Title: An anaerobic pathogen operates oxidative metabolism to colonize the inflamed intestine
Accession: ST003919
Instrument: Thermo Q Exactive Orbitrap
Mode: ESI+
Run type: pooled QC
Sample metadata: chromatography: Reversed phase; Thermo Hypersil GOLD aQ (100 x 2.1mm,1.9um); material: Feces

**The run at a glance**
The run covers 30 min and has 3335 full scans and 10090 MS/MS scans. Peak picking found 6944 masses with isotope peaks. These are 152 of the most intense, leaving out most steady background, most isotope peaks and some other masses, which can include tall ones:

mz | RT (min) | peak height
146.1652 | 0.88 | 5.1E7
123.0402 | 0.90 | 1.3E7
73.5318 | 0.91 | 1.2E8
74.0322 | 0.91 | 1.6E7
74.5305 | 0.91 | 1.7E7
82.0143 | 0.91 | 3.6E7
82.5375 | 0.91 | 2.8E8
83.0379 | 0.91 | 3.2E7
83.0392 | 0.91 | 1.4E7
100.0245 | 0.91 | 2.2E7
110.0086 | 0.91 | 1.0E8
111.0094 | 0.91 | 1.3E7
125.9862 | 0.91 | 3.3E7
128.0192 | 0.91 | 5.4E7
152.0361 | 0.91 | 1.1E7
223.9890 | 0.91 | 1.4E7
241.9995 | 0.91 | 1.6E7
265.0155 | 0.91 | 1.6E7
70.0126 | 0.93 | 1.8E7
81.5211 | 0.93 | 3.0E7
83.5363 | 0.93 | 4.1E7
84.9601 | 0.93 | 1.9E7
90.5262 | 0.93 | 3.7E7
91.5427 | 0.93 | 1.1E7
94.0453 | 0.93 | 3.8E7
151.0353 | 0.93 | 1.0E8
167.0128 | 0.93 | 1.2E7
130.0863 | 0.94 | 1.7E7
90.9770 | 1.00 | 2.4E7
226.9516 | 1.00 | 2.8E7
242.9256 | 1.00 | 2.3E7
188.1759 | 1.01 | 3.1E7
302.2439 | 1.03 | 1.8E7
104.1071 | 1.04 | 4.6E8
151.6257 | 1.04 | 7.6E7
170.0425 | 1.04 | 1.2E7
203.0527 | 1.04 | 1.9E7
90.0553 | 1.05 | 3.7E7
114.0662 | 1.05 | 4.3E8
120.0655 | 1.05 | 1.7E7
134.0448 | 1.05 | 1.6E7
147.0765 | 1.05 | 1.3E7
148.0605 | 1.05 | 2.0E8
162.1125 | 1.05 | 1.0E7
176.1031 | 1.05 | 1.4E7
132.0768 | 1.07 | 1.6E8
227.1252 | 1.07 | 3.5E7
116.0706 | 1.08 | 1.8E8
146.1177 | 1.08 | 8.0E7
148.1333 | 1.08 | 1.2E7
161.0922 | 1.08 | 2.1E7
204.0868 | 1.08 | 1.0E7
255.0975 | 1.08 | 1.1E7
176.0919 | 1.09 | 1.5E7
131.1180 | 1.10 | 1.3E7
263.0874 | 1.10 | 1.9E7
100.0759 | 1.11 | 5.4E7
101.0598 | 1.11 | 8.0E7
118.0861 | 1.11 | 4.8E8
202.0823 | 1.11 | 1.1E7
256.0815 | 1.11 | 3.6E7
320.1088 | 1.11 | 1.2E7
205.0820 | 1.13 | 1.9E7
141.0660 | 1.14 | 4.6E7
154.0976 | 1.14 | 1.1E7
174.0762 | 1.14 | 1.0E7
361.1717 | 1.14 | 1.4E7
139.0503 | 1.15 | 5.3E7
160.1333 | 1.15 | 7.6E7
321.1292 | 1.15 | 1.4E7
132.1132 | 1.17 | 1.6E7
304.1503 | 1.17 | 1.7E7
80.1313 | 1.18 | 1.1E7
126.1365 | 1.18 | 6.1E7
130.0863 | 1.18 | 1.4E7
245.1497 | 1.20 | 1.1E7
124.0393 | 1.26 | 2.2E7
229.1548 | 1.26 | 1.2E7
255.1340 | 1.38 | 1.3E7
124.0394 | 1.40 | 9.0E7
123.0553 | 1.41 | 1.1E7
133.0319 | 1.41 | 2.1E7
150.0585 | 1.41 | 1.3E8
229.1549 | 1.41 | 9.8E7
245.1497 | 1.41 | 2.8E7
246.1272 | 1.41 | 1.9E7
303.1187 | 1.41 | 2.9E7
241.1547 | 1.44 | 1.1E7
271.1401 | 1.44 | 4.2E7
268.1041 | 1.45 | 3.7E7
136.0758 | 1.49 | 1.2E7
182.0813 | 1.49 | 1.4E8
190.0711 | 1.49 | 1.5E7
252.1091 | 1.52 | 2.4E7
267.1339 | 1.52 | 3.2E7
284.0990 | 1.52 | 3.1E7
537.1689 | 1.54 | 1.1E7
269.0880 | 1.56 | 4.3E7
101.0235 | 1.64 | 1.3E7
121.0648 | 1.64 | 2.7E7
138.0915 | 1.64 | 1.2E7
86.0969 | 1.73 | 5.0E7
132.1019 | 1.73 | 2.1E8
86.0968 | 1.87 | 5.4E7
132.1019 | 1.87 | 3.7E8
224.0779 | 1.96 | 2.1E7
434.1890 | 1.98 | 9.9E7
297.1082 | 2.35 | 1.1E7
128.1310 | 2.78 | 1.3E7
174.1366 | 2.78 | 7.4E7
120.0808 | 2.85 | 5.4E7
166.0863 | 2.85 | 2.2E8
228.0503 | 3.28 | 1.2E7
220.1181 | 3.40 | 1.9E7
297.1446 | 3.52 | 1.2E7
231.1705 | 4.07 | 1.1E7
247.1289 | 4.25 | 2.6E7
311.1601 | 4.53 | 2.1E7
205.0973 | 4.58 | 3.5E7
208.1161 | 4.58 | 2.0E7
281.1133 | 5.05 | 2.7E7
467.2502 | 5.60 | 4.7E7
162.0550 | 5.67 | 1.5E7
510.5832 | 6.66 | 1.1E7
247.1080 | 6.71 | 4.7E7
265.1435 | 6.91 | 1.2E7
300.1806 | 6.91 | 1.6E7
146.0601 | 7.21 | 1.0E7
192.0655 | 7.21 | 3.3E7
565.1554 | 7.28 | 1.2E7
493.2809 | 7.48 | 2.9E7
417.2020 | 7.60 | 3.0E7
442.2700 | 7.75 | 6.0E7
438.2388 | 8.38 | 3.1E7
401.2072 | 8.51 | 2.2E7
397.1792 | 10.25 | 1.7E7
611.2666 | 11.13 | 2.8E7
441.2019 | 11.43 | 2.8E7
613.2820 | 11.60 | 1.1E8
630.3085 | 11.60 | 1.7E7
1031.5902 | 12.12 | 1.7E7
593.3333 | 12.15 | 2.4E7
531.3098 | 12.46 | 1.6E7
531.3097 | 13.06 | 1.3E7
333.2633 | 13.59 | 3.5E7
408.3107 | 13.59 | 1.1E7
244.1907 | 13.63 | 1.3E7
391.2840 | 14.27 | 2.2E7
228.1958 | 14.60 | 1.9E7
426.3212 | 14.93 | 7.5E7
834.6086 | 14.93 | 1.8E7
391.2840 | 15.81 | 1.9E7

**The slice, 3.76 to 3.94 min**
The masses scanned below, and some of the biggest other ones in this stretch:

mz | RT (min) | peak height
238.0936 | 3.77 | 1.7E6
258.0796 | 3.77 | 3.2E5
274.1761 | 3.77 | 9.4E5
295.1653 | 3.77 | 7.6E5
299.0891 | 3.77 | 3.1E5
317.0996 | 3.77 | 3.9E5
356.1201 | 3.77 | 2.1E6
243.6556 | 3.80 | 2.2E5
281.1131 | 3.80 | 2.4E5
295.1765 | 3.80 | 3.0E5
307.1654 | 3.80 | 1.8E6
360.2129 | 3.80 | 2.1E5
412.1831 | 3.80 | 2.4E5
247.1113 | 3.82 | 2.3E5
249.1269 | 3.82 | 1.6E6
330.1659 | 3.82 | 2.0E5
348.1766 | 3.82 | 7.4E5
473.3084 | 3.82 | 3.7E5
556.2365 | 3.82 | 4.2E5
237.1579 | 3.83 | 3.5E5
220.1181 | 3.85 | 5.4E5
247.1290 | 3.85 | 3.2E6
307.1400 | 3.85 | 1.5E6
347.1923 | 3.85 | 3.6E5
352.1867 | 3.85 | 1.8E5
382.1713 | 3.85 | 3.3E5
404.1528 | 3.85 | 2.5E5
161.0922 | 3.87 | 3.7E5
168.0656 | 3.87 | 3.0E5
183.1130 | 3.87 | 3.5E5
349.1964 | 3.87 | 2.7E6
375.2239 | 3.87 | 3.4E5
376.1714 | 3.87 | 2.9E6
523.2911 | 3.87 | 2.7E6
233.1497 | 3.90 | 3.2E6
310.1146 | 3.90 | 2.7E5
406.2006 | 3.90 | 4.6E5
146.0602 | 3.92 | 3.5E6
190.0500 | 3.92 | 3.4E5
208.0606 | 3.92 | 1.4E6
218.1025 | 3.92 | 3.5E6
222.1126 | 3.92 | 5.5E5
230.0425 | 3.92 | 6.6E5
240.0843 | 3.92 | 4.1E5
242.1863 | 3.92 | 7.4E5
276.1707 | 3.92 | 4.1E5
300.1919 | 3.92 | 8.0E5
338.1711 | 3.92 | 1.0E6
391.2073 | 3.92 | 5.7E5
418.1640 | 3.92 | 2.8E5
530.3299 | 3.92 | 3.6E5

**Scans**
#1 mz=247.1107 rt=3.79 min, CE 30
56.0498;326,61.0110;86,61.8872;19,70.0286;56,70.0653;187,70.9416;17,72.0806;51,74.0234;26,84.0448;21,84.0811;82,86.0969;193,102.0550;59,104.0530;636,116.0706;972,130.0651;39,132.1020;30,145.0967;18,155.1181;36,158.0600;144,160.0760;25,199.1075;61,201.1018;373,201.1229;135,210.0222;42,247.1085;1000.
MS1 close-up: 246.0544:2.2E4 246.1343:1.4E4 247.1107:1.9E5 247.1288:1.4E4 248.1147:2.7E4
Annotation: Small ions: 116.0706 C5H10NO2+, 102.0550 C4H8NO2+, 86.0969 C5H12N+, 84.0811 C5H10N+, 72.0806 C4H10N+, 70.0653 C4H8N+, 70.0286 C3H4NO+, 56.0498 C3H6N+.

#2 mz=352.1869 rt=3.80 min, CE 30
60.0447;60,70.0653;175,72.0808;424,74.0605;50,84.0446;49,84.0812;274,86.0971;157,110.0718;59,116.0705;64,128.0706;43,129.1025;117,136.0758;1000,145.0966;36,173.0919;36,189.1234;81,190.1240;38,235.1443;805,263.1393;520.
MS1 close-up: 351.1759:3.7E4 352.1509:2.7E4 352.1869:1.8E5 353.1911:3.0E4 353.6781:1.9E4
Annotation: [M+H]+ of C17H25N3O5; a weak lead is Tyr-Val-Ala, CC(NC(=O)C(NC(=O)C(N)Cc1ccc(O)cc1)C(C)C)C(=O)O or something close to it.
Possible structures for C17H25N3O5 [M+H]+ (probability): 0.13 Tyr-Val-Ala, CC(NC(=O)C(NC(=O)C(N)Cc1ccc(O)cc1)C(C)C)C(=O)O | 0.12 Tyr-Ala-Val, CC(NC(=O)C(N)Cc1ccc(O)cc1)C(=O)NC(C(=O)O)C(C)C | 0.03 Val-Tyr-Ala, CC(NC(=O)C(Cc1ccc(O)cc1)NC(=O)C(N)C(C)C)C(=O)O | 0.72 not listed
Peak formulas, by exact mass: 60.0447 C2H6NO+ | 70.0653 C4H8N+ | 72.0808 C4H10N+ | 74.0605 C3H8NO+ | 84.0446 C4H6NO+ | 84.0812 C5H10N+ | 86.0971 C5H12N+ | 110.0718 C5H8N3+ | 116.0705 C5H10NO2+ | 128.0706 C6H10NO2+ | 129.1025 C6H13N2O+ | 136.0758 C8H10NO+ | 189.1234 C8H17N2O3+ (loss of C9H9NO2) | 235.1443 C13H19N2O2+ (loss of C4H7NO3) | 263.1393 C14H19N2O3+ (loss of C3H7NO2)

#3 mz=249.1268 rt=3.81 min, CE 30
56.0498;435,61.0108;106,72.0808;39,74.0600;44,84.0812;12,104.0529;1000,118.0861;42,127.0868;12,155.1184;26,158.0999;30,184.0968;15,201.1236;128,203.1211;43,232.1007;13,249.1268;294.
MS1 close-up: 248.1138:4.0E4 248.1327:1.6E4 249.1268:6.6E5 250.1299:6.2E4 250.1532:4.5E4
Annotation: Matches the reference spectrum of met-val. Formula C10H20N2O3S, ion [M+H]+, structure CSCCC(N)C(=O)NC(C(=O)O)C(C)C. No standard was run, so an isomer is possible.
Peak formulas, by exact mass: 56.0498 C3H6N+ (loss of C7H15NO3S) | 61.0108 C2H5S+ (loss of C8H16N2O3) | 72.0808 C4H10N+ valine immonium | 74.0600 C3H8NO+ (loss of C7H13NO2S) | 84.0812 C5H10N+ (loss of C5H11NO3S) | 104.0529 C4H10NS+ (piece *C(N)CCSC) | 118.0861 C5H12NO2+ (piece *NC(C(=O)O)C(C)C) | 127.0868 C6H11N2O+ (loss of C4H10O2S) | 155.1184 C8H15N2O+ (loss of C2H6O2S) | 158.0999 C8H16NS+ (loss of C2H5NO3) | 184.0968 C9H14NO3+ | 201.1236 C9H17N2O3+ (loss of CH4S) | 203.1211 C9H19N2OS+ (loss of CH2O2) | 232.1007 C10H18NO3S+ (loss of NH3) | 249.1268 C10H21N2O3S+ (precursor)

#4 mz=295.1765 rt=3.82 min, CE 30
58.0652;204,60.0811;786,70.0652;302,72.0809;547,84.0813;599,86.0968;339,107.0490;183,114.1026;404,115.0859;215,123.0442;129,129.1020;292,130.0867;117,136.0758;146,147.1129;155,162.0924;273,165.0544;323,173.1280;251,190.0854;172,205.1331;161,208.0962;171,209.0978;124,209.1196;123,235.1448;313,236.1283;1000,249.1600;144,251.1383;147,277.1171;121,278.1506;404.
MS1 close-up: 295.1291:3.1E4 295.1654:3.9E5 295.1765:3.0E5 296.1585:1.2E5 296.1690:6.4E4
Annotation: Neutral losses: NH3 to 278.1506. Candidate ion formulas, none certain: C14H23N4O3+ 0.96. If right, neutral C14H22N4O3, [M+H]+. Under C14H23N4O3+: assigned product ions: 278.1506 C14H20N3O3+, 251.1383 C13H19N2O3+, 236.1283 C13H18NO3+, 235.1448 C13H19N2O2+, 208.0962 C11H14NO3+, 205.1331 C12H17N2O+, 173.1280 C8H17N2O2+, 165.0544 C9H9O3+, 162.0924 C10H12NO+, 147.1129 C6H15N2O2+, 136.0758 C8H10NO+, 130.0867 C6H12NO2+, 129.1020 C6H13N2O+, 123.0442 C7H7O2+, 115.0859 C5H11N2O+, 114.1026 C5H12N3+, 107.0490 C7H7O+, 86.0968 C5H12N+, 84.0813 C5H10N+, 72.0809 C4H10N+, 70.0652 C4H8N+, 60.0811 C3H10N+, 58.0652 C3H8N+. The spectrum may be mixed.

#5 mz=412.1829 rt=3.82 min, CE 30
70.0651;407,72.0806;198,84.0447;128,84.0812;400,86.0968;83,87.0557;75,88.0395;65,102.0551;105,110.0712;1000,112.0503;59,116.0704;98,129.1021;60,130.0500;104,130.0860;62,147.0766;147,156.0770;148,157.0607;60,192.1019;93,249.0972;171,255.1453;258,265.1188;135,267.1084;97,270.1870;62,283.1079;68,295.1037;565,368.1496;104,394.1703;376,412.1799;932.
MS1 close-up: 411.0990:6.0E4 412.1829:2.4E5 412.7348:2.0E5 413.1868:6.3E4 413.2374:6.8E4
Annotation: Candidate ion formulas, none certain: C17H26N5O7+ 0.78. If right, neutral C17H25N5O7, [M+H]+. Under C17H26N5O7+: fragment formulas: 295.1037 C12H15N4O5+, 283.1079 C16H15N2O3+, 267.1084 C11H15N4O4+, 265.1188 C13H17N2O4+, 255.1453 C11H19N4O3+, 249.0972 C10H17O7+, 192.1019 C11H14NO2+, 157.0607 C6H9N2O3+, 156.0770 C6H10N3O2+, 147.0766 C5H11N2O3+, 130.0860 C6H12NO2+, 130.0500 C5H8NO3+, 129.1021 C6H13N2O+, 116.0704 C5H10NO2+, 112.0503 C4H6N3O+, 110.0712 C5H8N3+, 102.0551 C4H8NO2+, 88.0395 C3H6NO2+, 87.0557 C3H7N2O+, 86.0968 C5H12N+, 84.0812 C5H10N+, 84.0447 C4H6NO+, 72.0806 C4H10N+, 70.0651 C4H8N+. The spectrum may be mixed.

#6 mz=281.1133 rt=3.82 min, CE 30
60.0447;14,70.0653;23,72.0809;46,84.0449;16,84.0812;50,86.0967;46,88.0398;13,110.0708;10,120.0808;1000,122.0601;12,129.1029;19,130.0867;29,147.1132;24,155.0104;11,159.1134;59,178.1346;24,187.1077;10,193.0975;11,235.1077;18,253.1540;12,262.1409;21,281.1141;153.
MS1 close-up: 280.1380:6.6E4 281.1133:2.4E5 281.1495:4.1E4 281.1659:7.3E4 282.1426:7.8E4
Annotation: [M+H]+ of C13H16N2O5; a weak lead is H-phe-asp-oh, NC(Cc1ccccc1)C(=O)NC(CC(=O)O)C(=O)O or something close to it.
Peak formulas, by exact mass: 72.0809 C4H10N+ | 84.0812 C5H10N+ (loss of C8H7NO5) | 86.0967 C5H12N+ (loss of C8H5NO5) | 120.0808 C8H10N+ (loss of C5H7NO5) | 281.1141 C13H17N2O5+ (precursor)

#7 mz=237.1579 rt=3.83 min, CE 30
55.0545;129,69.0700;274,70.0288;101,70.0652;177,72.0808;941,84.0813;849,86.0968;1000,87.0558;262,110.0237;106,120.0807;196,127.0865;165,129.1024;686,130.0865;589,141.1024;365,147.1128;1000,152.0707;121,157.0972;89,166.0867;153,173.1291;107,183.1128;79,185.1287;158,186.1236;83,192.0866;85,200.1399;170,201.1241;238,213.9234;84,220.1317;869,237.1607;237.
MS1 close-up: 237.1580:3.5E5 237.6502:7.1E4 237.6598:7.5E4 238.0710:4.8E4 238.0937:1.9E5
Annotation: Neutral losses: NH3 to 220.1317. Small ions: 173.1291 C8H17N2O2+, 157.0972 C7H13N2O2+, 152.0707 C8H10NO2+, 147.1128 C6H15N2O2+, 141.1024 C7H13N2O+, 130.0865 C6H12NO2+, 129.1024 C6H13N2O+, 127.0865 C6H11N2O+, 120.0807 C8H10N+, 110.0237 C5H4NO2+, 87.0558 C3H7N2O+, 86.0968 C5H12N+, 84.0813 C5H10N+, 72.0808 C4H10N+, 70.0652 C4H8N+, 70.0288 C3H4NO+, 69.0700 C5H9+, 55.0545 C4H7+.

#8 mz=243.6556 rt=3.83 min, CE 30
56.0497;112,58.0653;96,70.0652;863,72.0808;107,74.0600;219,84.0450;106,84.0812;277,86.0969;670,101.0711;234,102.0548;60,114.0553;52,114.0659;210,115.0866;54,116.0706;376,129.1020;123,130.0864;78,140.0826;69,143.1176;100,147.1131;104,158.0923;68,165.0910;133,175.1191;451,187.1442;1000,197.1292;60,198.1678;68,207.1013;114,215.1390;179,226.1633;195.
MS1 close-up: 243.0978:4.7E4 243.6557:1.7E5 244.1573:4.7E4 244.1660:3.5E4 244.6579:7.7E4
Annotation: Unassigned. The spectrum may be mixed.

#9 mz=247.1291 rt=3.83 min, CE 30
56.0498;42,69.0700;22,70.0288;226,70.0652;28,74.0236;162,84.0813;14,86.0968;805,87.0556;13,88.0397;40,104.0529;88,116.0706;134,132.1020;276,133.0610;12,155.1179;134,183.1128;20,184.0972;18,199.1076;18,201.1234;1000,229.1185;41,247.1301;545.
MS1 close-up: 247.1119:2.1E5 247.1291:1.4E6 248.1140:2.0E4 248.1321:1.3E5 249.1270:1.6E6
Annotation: Ion formula C10H19N2O5+; adduct and structure open.
Peak formulas, by exact mass: 56.0498 C3H6N+ (loss of C7H13NO5) | 70.0288 C3H4NO+ (loss of C7H15NO4) | 74.0236 C2H4NO2+ (loss of C8H15NO3) | 86.0968 C5H12N+ (loss of C5H7NO5) | 116.0706 C5H10NO2+ (loss of C5H9NO3) | 132.1020 C6H14NO2+ (loss of C4H5NO3) | 155.1179 C8H15N2O+ (loss of C2H4O4) | 201.1234 C9H17N2O3+ (loss of CH2O2) | 229.1185 C10H17N2O4+ (loss of H2O) | 247.1301 C10H19N2O5+ (precursor)

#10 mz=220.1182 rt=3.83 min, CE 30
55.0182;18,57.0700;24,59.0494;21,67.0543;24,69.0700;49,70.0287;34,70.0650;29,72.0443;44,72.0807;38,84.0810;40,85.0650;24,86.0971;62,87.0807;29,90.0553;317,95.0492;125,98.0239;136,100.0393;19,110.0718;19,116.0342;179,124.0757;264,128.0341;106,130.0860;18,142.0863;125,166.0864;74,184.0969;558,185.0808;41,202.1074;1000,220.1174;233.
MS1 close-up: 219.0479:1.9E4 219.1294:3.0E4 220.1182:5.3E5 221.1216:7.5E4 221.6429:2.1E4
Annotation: Tentative: pantothenic acid (C9H17NO5, [M+H]+), CC(C)(CO)C(O)C(=O)NCCC(=O)O, or a close isomer.
Peak formulas, by exact mass: 59.0494 C3H7O+ (loss of C6H11NO4) | 67.0543 C5H7+ (loss of C4H11NO5) | 69.0700 C5H9+ (loss of C4H9NO5) | 70.0287 C3H4NO+ (loss of C6H14O4) | 72.0443 C3H6NO+ (loss of C6H12O4) | 85.0650 C5H9O+ (loss of C4H9NO4) | 87.0807 C5H11O+ (loss of C4H7NO4) | 90.0553 C3H8NO2+ (loss of C6H10O3) | 95.0492 C6H7O+ | 98.0239 C4H4NO2+ | 100.0393 C4H6NO2+ (loss of C5H12O3) | 116.0342 C4H6NO3+ (loss of C5H12O2) | 124.0757 C7H10NO+ | 142.0863 C7H12NO2+ (loss of C2H6O3) | 184.0969 C9H14NO3+ (loss of 2 H2O) | 202.1074 C9H16NO4+ (loss of H2O) | 220.1174 C9H18NO5+ (precursor)

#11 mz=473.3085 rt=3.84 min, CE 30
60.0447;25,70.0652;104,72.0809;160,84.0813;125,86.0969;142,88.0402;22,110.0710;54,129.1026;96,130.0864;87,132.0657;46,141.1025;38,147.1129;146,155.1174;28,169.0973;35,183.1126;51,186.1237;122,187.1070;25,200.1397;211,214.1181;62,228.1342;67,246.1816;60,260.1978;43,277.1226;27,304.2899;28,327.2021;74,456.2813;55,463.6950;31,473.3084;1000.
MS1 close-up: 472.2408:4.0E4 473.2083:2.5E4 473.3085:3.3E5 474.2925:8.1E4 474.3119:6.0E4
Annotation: C21H41N6O6+; most likely C21H40N6O6 as [M+H]+. No structure assigned.
Possible structures for C21H40N6O6 [M+H]+ (probability): 0.17 CC(C)CC(NC(=O)C(N)CC(N)=O)C(=O)NC(C(=O)NC(CCCCN)C(=O)O)C(C)C (in silico) | 0.05 CCC(C)C(NC(=O)C(N)CC(N)=O)C(=O)NC(C(=O)NC(CCCCN)C(=O)O)C(C)C (in silico) | 0.78 not listed
Peak formulas, by exact mass: 60.0447 C2H6NO+ | 70.0652 C4H8N+ | 72.0809 C4H10N+ | 84.0813 C5H10N+ | 86.0969 C5H12N+ | 88.0402 C3H6NO2+ | 110.0710 C5H8N3+ | 129.1026 C6H13N2O+ | 130.0864 C6H12NO2+ | 132.0657 C5H10NO3+ | 141.1025 C7H13N2O+ | 147.1129 C6H15N2O2+ | 155.1174 C8H15N2O+ | 169.0973 C8H13N2O2+ | 183.1126 C9H15N2O2+ | 186.1237 C8H16N3O2+ | 187.1070 C8H15N2O3+ | 200.1397 C9H18N3O2+ | 214.1181 C9H16N3O3+ | 228.1342 C10H18N3O3+ | 246.1816 C11H24N3O3+ | 260.1978 C12H26N3O3+ | 327.2021 C15H27N4O4+ (loss of C6H14N2O2) | 456.2813 C21H38N5O6+ (loss of NH3) | 473.3084 C21H41N6O6+ (precursor)

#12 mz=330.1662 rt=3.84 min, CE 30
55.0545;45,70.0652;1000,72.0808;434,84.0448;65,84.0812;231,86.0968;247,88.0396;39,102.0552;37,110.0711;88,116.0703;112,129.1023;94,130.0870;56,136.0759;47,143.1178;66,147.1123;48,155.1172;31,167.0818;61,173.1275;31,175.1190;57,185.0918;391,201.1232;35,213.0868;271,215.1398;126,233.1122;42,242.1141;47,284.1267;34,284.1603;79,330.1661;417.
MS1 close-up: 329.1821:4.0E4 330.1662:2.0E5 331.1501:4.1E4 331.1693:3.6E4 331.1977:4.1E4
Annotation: C14H24N3O6+; most likely C14H23N3O6 as [M+H]+. No structure assigned.
Peak formulas, by exact mass: 55.0545 C4H7+ | 70.0652 C4H8N+ | 72.0808 C4H10N+ | 84.0448 C4H6NO+ | 84.0812 C5H10N+ | 86.0968 C5H12N+ | 110.0711 C5H8N3+ | 116.0703 C5H10NO2+ | 129.1023 C6H13N2O+ | 130.0870 C6H12NO2+ | 136.0759 C8H10NO+ (loss of C6H14N2O5) | 143.1178 C7H15N2O+ (loss of C7H9NO5) | 147.1123 C6H15N2O2+ (loss of C8H9NO4) | 167.0818 C8H11N2O2+ (loss of C6H13NO4) | 185.0918 C8H13N2O3+ (loss of C6H11NO3) | 213.0868 C9H13N2O4+ (loss of C5H11NO2) | 215.1398 C10H19N2O3+ (loss of C4H5NO3) | 242.1141 C10H16N3O4+ (loss of C4H8O2) | 284.1603 C13H22N3O4+ (loss of CH2O2) | 330.1661 C14H24N3O6+ (precursor)

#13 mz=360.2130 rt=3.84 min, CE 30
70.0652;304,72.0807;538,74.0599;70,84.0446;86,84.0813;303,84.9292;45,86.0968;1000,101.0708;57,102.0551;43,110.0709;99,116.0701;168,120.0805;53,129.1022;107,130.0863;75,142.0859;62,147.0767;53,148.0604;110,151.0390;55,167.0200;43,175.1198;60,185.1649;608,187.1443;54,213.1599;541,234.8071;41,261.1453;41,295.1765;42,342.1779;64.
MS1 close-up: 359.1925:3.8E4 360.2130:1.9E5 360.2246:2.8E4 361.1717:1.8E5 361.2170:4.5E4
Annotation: C16H30N3O6+; most likely C16H29N3O6 as [M+H]+. No structure assigned.
Possible structures for C16H29N3O6 [M+H]+ (probability): 0.06 Val-Ile-Glu, CCC(C)C(NC(=O)C(N)C(C)C)C(=O)NC(CCC(=O)O)C(=O)O | 0.04 Leu-Val-Glu, CC(C)CC(N)C(=O)NC(C(=O)NC(CCC(=O)O)C(=O)O)C(C)C | 0.04 Ile-Val-Glu, CCC(C)C(N)C(=O)NC(C(=O)NC(CCC(=O)O)C(=O)O)C(C)C | 0.86 not listed
Peak formulas, by exact mass: 70.0652 C4H8N+ | 72.0807 C4H10N+ | 74.0599 C3H8NO+ | 84.0446 C4H6NO+ | 84.0813 C5H10N+ | 86.0968 C5H12N+ | 101.0708 C4H9N2O+ | 102.0551 C4H8NO2+ | 110.0709 C5H8N3+ | 116.0701 C5H10NO2+ | 120.0805 C8H10N+ | 129.1022 C6H13N2O+ | 130.0863 C6H12NO2+ | 142.0859 C7H12NO2+ | 147.0767 C5H11N2O3+ | 148.0604 C5H10NO4+ | 151.0390 C8H7O3+ | 185.1649 C10H21N2O+ (loss of C6H9NO5) | 187.1443 C9H19N2O2+ (loss of C7H11NO4) | 213.1599 C11H21N2O2+ (loss of C5H9NO4) | 261.1453 C11H21N2O5+ (loss of C5H9NO)

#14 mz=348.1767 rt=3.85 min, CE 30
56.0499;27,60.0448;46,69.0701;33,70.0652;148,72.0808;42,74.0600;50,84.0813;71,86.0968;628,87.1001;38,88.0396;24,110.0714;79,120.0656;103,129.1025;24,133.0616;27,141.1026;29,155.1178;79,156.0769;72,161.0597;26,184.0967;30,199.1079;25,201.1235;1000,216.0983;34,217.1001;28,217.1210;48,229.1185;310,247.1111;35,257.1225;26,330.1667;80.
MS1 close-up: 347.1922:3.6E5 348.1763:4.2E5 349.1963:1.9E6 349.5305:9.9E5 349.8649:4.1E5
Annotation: [M+H]+ of C14H25N3O7; a weak lead is Ile-Asp-Thr, CCC(C)C(N)C(=O)NC(CC(=O)O)C(=O)NC(C(=O)O)C(C)O or something close to it. Class: Polypeptides.
Possible structures for C14H25N3O7 [M+H]+ (probability): 0.20 Ile-Asp-Thr, CCC(C)C(N)C(=O)NC(CC(=O)O)C(=O)NC(C(=O)O)C(C)O | 0.05 Leu-Asp-Thr, CC(C)CC(N)C(=O)NC(CC(=O)O)C(=O)NC(C(=O)O)C(C)O | 0.75 not listed
Peak formulas, by exact mass: 60.0448 C2H6NO+ | 70.0652 C4H8N+ | 72.0808 C4H10N+ | 74.0600 C3H8NO+ | 84.0813 C5H10N+ | 86.0968 C5H12N+ | 110.0714 C5H8N3+ | 120.0656 C4H10NO3+ | 155.1178 C8H15N2O+ (loss of C6H11NO6) | 156.0769 C6H10N3O2+ (loss of C8H16O5) | 201.1235 C9H17N2O3+ (loss of C5H9NO4) | 229.1185 C10H17N2O4+ (loss of C4H9NO3) | 330.1667 C14H24N3O6+ (loss of H2O)

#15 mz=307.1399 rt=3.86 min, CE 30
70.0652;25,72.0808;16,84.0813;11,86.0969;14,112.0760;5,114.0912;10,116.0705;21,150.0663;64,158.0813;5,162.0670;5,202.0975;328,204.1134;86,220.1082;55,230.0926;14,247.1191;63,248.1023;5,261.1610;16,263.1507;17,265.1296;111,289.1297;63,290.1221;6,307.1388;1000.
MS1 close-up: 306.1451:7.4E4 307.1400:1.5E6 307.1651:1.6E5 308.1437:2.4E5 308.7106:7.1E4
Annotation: Best formula C14H18N4O4 as [M+H]+; not identified further.
Peak formulas, by exact mass: 70.0652 C4H8N+ | 72.0808 C4H10N+ | 86.0969 C5H12N+ | 116.0705 C5H10NO2+ (loss of C9H9N3O2) | 150.0663 C7H8N3O+ (loss of C7H11NO3) | 202.0975 C11H12N3O+ (loss of C3H7NO3) | 204.1134 C11H14N3O+ (loss of C3H5NO3) | 220.1082 C11H14N3O2+ (loss of C3H5NO2) | 230.0926 C12H12N3O2+ (loss of C2H7NO2) | 247.1191 C12H15N4O2+ (loss of C2H4O2) | 263.1507 C13H19N4O2+ (loss of CO2) | 265.1296 C12H17N4O3+ (loss of C2H2O) | 289.1297 C14H17N4O3+ (loss of H2O) | 307.1388 C14H19N4O4+ (precursor)

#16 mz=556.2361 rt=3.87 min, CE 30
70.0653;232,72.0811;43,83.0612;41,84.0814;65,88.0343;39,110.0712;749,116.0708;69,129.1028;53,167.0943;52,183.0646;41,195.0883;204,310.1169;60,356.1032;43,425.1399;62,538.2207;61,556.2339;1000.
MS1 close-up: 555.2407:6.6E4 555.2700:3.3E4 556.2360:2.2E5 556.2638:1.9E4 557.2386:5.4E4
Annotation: C22H34N7O10+; most likely C22H33N7O10 as [M+H]+. No structure assigned.
Possible structures for C22H33N7O10 [M+H]+ (probability): 0.08 CC(C)CC(NC(=O)C(CC(=O)O)NC(=O)C(CC(=O)O)NC(=O)CNC(=O)C(N)Cc1cnc[nH]1)C(=O)O (in silico) | 0.06 CCC(C)C(NC(=O)C(CC(=O)O)NC(=O)C(CC(=O)O)NC(=O)CNC(=O)C(N)Cc1cnc[nH]1)C(=O)O (in silico) | 0.86 not listed
Peak formulas, by exact mass: 70.0653 C4H8N+ | 72.0811 C4H10N+ | 83.0612 C4H7N2+ | 84.0814 C5H10N+ | 110.0712 C5H8N3+ | 116.0708 C5H10NO2+ | 129.1028 C6H13N2O+ | 183.0646 C9H11O4+ | 195.0883 C8H11N4O2+ | 556.2339 C22H34N7O10+ (precursor)

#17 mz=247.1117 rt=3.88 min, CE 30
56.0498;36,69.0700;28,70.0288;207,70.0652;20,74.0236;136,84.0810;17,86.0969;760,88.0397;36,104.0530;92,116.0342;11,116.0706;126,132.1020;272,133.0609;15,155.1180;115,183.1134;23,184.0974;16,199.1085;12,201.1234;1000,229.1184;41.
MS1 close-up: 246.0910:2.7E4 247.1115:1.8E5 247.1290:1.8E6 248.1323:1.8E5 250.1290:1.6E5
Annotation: Tentative composition C10H19N2O3S+. The spectrum may be mixed.
Possible structures for C10H18N2O3S [M+H]+ (probability): 0.24 Prolyl-Methionine, CSCCC(NC(=O)C1CCCN1)C(=O)O | 0.76 not listed
Peak formulas, by exact mass: 70.0288 C3H4NO+ (loss of C7H15NO2S) | 74.0236 C2H4NO2+ (loss of C8H15NOS) | 86.0969 C5H12N+ (loss of C5H7NO3S) | 104.0530 C4H10NS+ (loss of C6H9NO3) | 116.0706 C5H10NO2+ (loss of C5H9NOS) | 132.1020 C6H14NO2+ (loss of C4H5NOS) | 155.1180 C8H15N2O+ (loss of C2H4O2S) | 201.1234 C9H17N2O3+ (loss of CH2S)

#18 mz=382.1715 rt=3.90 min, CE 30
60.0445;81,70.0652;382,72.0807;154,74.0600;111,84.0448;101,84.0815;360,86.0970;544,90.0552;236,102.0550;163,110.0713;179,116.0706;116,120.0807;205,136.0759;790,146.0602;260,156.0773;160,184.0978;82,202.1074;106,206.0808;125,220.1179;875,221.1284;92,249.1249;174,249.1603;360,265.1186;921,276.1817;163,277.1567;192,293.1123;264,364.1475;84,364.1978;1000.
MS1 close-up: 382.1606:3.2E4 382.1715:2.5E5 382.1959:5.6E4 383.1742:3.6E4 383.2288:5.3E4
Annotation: C15H28NO10+; most likely C15H27NO10 as [M+H]+. No structure assigned. A better scan would help confirm this.
Peak formulas, by exact mass: 60.0445 C2H6NO+ | 70.0652 C4H8N+ | 72.0807 C4H10N+ | 74.0600 C3H8NO+ | 84.0448 C4H6NO+ | 84.0815 C5H10N+ | 86.0970 C5H12N+ | 90.0552 C3H8NO2+ | 102.0550 C4H8NO2+ | 116.0706 C5H10NO2+ | 120.0807 C8H10N+ | 136.0759 C8H10NO+ | 146.0602 C9H8NO+ | 184.0978 C9H14NO3+ (loss of C6H14O7) | 202.1074 C9H16NO4+ (loss of C6H12O6) | 206.0808 C11H12NO3+ | 220.1179 C9H18NO5+ (loss of C6H10O5) | 276.1817 C13H26NO5+ (loss of C2H2O5)

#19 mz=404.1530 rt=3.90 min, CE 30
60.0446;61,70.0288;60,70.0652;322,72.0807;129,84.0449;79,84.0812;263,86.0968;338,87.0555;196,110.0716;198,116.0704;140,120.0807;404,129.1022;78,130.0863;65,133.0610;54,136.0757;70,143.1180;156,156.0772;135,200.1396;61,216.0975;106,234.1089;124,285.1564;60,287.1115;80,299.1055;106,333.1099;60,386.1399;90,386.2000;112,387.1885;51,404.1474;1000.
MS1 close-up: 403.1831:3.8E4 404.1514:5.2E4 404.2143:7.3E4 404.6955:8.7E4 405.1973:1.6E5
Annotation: Comes out with scan 18, and the two masses fit one molecule, C15H27NO10, as [M+H]+ there and [M+Na]+ here. Going by this scan only: Small ions: 156.0772 C6H10N3O2+, 143.1180 C7H15N2O+, 136.0757 C8H10NO+, 130.0863 C6H12NO2+, 129.1022 C6H13N2O+, 120.0807 C8H10N+, 116.0704 C5H10NO2+, 110.0716 C5H8N3+, 87.0555 C3H7N2O+, 86.0968 C5H12N+, 84.0812 C5H10N+, 84.0449 C4H6NO+, 72.0807 C4H10N+, 70.0652 C4H8N+, 70.0288 C3H4NO+, 60.0446 C2H6NO+. The spectrum may be mixed.

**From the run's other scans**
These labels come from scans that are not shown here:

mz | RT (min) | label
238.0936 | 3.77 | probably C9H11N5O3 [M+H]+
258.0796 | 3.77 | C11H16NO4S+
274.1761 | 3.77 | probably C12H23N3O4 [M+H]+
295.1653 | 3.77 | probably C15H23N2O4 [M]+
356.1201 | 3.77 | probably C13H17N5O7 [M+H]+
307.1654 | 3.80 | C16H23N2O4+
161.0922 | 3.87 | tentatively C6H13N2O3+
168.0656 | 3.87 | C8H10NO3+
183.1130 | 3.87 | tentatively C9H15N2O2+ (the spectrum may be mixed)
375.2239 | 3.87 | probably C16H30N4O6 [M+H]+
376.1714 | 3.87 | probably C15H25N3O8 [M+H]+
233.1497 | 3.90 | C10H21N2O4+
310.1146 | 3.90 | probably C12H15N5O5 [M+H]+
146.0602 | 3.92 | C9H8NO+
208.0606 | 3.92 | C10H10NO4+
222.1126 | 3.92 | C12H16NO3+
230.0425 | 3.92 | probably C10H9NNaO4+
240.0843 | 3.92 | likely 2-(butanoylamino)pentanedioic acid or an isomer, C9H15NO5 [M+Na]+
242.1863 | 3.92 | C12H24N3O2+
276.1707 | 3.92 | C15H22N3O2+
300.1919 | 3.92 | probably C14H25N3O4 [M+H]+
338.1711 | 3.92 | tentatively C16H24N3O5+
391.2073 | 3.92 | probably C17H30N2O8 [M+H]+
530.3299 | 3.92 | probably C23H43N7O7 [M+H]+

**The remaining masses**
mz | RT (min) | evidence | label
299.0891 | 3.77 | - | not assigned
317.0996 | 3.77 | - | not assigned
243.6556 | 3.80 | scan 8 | not assigned
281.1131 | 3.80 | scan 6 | tentatively H-phe-asp-oh or an isomer, C13H16N2O5 [M+H]+
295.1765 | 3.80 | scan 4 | not assigned
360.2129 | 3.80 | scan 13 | probably C16H29N3O6 [M+H]+
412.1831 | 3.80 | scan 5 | not assigned
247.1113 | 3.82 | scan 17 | tentatively C10H19N2O3S+ (the spectrum may be mixed)
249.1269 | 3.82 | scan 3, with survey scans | probably an isotope peak of 247.1290, and not the ion that its scan alone suggests
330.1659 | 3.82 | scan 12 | probably C14H23N3O6 [M+H]+
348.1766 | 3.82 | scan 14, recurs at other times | tentatively Ile-Asp-Thr or an isomer, C14H25N3O7 [M+H]+ (perhaps background, or a peak's tail)
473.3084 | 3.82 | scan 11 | probably C21H40N6O6 [M+H]+
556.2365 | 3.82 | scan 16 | probably C22H33N7O10 [M+H]+
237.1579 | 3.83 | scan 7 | not assigned
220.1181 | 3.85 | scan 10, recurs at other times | tentatively pantothenic acid or an isomer, C9H17NO5 [M+H]+ (perhaps background, or a peak's tail)
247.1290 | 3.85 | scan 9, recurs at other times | C10H19N2O5+ (perhaps background, or a peak's tail)
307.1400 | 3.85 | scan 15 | probably C14H18N4O4 [M+H]+
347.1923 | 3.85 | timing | probably [M+NH4]+ of the molecule that gives 330.1659 (C14H23N3O6)
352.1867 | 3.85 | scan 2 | tentatively Tyr-Val-Ala or an isomer, C17H25N3O5 [M+H]+
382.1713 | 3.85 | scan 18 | probably C15H27NO10 [M+H]+
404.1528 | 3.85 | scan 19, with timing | probably [M+Na]+ of the molecule that gives 382.1713 (C15H27NO10)
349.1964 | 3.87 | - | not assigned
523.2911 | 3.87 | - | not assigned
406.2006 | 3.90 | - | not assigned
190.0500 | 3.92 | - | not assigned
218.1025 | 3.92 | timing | probably [M+H]+ of the molecule that gives 240.0843 (likely 2-(butanoylamino)pentanedioic acid or an isomer)
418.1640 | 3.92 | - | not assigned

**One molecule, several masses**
- At 3.82 min, 2 masses probably come from one molecule, C14H23N3O6: 330.1659 [M+H]+ and 347.1923 [M+NH4]+.
- At 3.85 min, 2 masses probably come from one molecule, C15H27NO10: 382.1713 [M+H]+ and 404.1528 [M+Na]+.
- At 3.92 min, 2 masses probably come from one molecule, likely 2-(butanoylamino)pentanedioic acid or an isomer (C9H15NO5): 240.0843 [M+Na]+ and 218.1025 [M+H]+.